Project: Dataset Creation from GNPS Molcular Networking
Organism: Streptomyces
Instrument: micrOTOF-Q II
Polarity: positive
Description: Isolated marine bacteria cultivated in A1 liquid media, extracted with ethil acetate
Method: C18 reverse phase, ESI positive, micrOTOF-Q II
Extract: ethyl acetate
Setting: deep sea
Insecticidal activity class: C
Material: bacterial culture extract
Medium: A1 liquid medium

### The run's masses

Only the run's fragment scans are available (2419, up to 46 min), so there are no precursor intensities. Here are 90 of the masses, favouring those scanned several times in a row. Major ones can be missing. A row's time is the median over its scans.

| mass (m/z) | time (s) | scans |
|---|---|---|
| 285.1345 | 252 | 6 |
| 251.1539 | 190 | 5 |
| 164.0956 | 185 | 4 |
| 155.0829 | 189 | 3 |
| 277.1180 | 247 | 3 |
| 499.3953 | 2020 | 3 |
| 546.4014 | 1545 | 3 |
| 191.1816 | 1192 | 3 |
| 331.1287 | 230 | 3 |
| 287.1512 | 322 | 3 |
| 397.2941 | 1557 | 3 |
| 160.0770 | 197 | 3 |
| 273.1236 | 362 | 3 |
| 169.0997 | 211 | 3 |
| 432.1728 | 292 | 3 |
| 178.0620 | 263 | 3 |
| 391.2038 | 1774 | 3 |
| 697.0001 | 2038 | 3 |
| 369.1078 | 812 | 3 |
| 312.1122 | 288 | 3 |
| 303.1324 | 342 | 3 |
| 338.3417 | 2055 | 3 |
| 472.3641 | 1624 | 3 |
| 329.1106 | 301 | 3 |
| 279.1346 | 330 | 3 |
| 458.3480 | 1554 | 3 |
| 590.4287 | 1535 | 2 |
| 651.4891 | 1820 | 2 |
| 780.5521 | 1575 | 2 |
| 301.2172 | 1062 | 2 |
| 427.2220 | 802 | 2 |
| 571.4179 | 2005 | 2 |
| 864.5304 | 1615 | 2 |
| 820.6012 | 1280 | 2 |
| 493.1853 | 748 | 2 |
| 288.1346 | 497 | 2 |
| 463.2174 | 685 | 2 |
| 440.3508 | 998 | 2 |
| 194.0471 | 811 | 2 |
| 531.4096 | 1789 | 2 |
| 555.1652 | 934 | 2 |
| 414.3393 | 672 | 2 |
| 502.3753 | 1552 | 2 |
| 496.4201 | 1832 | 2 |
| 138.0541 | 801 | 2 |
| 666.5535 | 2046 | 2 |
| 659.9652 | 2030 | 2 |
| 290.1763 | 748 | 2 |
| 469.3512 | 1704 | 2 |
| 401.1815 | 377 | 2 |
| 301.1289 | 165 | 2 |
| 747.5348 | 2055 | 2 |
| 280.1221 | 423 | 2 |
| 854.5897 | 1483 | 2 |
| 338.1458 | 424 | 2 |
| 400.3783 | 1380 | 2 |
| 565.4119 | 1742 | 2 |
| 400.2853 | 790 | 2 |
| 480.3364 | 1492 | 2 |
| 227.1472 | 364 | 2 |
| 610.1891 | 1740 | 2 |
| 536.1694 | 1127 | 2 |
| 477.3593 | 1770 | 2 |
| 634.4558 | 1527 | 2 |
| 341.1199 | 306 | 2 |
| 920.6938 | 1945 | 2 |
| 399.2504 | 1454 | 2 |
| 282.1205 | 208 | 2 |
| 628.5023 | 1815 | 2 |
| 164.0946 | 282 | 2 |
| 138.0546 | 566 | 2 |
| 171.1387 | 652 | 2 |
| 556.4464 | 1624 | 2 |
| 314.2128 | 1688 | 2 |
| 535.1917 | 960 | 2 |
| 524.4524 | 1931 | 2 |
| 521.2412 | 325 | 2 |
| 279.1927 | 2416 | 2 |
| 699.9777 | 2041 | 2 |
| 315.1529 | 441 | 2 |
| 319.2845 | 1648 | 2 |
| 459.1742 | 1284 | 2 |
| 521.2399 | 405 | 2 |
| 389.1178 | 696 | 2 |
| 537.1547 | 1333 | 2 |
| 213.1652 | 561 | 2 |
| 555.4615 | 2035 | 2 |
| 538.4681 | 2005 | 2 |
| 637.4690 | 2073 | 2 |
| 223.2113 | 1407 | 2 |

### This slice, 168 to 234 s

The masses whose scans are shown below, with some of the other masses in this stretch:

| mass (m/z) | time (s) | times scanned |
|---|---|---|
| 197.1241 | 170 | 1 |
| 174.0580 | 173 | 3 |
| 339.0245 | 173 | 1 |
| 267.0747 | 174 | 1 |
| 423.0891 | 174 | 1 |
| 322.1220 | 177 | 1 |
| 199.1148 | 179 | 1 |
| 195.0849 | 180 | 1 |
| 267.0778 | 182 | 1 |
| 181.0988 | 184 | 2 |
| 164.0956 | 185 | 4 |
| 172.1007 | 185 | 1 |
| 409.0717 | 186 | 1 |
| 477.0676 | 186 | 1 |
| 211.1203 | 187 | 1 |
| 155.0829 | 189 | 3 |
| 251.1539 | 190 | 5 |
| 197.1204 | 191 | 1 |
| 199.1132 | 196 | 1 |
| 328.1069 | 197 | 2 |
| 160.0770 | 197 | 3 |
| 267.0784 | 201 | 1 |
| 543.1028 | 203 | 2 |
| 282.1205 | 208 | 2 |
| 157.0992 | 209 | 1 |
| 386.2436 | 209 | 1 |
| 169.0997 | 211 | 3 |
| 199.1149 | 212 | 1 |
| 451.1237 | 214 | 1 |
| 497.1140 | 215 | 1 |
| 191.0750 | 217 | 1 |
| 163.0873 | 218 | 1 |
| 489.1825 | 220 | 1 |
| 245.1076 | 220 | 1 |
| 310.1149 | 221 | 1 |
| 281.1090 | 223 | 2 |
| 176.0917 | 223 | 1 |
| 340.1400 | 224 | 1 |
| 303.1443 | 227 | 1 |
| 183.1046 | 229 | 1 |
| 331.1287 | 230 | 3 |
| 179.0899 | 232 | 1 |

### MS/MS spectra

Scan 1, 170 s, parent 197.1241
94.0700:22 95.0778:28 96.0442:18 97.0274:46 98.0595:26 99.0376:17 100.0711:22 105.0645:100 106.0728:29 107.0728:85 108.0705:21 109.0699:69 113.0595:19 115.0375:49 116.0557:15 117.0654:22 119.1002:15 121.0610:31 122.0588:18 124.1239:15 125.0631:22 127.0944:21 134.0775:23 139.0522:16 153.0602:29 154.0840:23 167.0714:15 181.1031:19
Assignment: No confident formula. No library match.

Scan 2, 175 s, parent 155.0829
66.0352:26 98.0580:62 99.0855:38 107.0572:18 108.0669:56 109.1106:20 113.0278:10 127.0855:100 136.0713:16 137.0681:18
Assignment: Ion formula probably C7H11N2O2+. A better scan would help confirm this. (p = 0.54).
Annotated peaks:
  66.0352: C4H4N+ (C3H7NO2 lost)
  98.0580: C5H8NO+ (C2H3NO lost)
  127.0855: C6H11N2O+ (CO lost)
Structure candidates for C7H10N2O2 [M+H]+, most likely first:
  0.25 Cyclo-prolylglycine, O=C1NCC(=O)N2CCCC12
  0.75 other

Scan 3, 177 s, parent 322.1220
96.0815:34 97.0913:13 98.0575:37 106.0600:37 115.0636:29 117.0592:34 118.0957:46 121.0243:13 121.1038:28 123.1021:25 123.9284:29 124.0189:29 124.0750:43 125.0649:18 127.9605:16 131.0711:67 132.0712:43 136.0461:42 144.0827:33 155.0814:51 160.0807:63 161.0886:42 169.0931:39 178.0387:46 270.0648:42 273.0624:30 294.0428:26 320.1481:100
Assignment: Fragments with one fitting formula: 118.0957 C4H12N3O+, 96.0815 C6H10N+. No confident formula. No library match.

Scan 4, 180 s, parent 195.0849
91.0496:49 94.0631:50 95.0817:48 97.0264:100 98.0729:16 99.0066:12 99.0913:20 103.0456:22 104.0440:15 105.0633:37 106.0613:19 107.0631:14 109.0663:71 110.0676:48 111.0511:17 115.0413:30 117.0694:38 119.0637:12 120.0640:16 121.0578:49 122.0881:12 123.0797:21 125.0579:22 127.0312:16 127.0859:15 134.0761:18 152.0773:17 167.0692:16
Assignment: Mass differences fit HNCO to 152.0773. Fragments with one fitting formula: 120.0640 C4H10NO3+, 99.0913 C5H11N2+. No confident formula. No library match.

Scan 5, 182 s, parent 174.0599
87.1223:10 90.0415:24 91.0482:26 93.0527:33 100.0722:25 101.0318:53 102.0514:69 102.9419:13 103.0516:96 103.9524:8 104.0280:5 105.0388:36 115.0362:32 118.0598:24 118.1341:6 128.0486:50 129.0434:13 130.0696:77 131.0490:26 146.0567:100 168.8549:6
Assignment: Mass differences fit CO2 to 130.0696. No confident formula. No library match.

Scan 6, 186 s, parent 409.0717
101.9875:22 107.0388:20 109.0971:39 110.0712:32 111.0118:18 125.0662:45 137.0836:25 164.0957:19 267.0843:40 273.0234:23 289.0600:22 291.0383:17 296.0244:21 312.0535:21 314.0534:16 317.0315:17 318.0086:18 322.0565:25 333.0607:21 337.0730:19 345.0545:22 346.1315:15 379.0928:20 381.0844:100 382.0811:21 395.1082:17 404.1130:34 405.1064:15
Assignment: Mass differences fit CH2O2 + H2O to 345.0545, C3H9NO2 to 318.0086. No confident formula. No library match.

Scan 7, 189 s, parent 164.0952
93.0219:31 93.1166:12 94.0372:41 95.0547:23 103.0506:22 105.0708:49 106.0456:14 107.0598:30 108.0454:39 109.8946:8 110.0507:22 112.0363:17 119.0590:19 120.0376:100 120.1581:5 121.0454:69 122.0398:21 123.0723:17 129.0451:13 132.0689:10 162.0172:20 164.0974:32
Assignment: Ion formula probably C7H10N5+. A better scan would help confirm this. Some main peaks are unassigned, so the spectrum may be mixed.

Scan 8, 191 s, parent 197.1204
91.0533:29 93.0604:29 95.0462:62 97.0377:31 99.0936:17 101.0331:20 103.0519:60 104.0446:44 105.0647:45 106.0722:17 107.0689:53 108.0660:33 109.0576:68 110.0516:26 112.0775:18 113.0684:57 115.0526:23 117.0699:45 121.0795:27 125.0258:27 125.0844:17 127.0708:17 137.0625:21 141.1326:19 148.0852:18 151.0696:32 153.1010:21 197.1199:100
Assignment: Fragments with one fitting formula: 107.0689 C4H11O3+. No confident formula. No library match.

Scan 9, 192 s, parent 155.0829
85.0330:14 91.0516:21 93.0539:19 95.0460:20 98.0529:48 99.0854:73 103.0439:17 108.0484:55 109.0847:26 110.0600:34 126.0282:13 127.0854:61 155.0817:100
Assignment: Ion formula probably C7H11N2O2+. A better scan would help confirm this. Some main peaks are unassigned, so the spectrum may be mixed.

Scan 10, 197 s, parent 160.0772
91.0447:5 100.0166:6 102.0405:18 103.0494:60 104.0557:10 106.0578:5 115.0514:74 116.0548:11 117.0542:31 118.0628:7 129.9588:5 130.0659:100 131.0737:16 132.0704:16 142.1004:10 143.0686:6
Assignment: Ion formula C10H10NO+; adduct and structure open. A better scan would help confirm this. Some main peaks are unassigned, so the spectrum may be mixed.

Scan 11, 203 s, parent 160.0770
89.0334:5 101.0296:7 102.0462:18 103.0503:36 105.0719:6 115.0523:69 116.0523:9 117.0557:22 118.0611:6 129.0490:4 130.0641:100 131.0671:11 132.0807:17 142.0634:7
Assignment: Ion C10H10NO+, likely [M+H]+ of C10H9NO; structure open. (p = 0.75).
Annotated peaks:
  115.0523: C9H7+ (CH3NO lost)
  130.0641: C9H8N+ (CH2O lost)
  132.0807: C9H10N+ (CO lost)
  142.0634: C10H8N+ (H2O lost)

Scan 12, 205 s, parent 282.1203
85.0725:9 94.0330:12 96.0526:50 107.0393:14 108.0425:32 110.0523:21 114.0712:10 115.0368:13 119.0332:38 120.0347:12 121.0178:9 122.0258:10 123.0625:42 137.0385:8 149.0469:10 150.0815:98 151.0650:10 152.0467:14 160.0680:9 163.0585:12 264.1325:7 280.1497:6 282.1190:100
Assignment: Ion C11H16N5O4+, likely [M+H]+ of C11H15N5O4; structure open.

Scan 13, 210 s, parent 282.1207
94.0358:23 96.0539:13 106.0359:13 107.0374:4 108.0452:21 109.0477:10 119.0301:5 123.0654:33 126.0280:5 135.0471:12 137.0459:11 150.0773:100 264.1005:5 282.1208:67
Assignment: Ion formula C11H16N5O4+; adduct and structure open. (p = 0.97). Class: Purine nucleosides.
Annotated peaks:
  96.0539: C4H6N3+
  108.0452: C6H6NO+
  126.0280: C4H4N3O2+
  137.0459: C5H5N4O+
  150.0773: C6H8N5+
  282.1208: C11H16N5O4+ precursor

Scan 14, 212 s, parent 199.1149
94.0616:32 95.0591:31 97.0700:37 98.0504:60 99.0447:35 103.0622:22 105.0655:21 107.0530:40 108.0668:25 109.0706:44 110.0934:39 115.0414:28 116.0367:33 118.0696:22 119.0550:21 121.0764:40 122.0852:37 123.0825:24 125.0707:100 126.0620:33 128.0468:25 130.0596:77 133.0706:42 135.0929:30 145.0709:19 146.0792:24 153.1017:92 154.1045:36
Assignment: No confident formula. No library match.

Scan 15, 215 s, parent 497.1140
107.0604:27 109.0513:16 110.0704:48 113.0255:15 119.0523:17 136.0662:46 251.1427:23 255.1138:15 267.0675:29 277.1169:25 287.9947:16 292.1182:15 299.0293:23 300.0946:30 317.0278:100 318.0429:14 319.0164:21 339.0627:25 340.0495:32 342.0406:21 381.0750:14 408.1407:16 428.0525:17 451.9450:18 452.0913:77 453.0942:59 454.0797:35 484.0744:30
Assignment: Mass differences fit CH3NO to 452.0913. No confident formula. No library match.

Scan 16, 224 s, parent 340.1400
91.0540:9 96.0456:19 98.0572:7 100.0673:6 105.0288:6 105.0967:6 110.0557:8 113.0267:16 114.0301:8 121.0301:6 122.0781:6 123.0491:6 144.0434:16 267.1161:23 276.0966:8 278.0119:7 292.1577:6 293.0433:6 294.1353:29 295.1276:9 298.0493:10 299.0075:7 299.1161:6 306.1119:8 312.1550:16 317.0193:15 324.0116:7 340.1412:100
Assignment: Mass differences fit CH2O2 to 294.1353. Fragments with one fitting formula: 96.0456 C5H6NO+. No confident formula. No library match.

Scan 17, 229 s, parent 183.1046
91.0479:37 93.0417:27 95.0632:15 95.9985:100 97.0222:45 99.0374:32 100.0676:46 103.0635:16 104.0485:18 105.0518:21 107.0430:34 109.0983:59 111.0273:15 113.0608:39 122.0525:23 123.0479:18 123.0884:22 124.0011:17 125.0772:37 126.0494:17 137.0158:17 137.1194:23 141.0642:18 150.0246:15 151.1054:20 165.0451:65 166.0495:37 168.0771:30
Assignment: Fragments with one fitting formula: 113.0608 C6H9O2+. No confident formula. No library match.

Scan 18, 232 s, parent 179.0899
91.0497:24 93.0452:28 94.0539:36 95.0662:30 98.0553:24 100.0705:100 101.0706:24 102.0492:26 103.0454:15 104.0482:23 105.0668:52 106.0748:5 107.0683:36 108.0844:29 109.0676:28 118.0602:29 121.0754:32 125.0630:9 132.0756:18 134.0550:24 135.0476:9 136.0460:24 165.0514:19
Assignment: Fragments with one fitting formula: 107.0683 C4H11O3+, 101.0706 C4H9N2O+. No confident formula. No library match.

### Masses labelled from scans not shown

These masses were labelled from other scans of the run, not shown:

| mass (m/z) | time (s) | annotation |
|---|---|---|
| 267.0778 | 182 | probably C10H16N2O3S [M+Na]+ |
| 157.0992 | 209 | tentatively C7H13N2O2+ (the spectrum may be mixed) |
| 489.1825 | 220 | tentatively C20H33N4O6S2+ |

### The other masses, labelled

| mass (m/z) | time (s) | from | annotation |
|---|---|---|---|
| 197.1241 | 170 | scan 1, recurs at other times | unknown (perhaps background, or a peak's tail) |
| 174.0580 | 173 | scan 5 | unknown |
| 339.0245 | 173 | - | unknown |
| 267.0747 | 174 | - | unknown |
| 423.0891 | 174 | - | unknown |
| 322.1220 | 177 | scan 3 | unknown |
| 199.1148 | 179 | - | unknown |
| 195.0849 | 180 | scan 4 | unknown |
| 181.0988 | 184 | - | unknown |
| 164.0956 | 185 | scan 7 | tentatively C7H10N5+ (the spectrum may be mixed) |
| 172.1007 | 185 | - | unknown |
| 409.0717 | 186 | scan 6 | unknown |
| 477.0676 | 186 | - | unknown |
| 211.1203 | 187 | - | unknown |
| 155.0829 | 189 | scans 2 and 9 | tentatively C7H11N2O2+ |
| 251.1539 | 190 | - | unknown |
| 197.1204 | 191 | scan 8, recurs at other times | unknown (perhaps background, or a peak's tail) |
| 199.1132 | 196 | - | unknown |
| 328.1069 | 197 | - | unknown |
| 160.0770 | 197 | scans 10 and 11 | probably C10H9NO [M+H]+ |
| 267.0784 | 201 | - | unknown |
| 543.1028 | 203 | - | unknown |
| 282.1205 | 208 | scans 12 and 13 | probably C11H15N5O4 [M+H]+ |
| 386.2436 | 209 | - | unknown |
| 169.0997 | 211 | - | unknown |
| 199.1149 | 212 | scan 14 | unknown |
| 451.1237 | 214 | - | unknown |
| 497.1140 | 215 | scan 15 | unknown |
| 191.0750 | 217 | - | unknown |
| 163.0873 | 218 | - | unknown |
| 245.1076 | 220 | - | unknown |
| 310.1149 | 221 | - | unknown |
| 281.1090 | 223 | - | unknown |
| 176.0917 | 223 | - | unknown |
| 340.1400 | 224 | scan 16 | unknown |
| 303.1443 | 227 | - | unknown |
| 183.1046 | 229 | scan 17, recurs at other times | unknown (perhaps background, or a peak's tail) |
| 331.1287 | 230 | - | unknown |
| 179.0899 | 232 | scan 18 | unknown |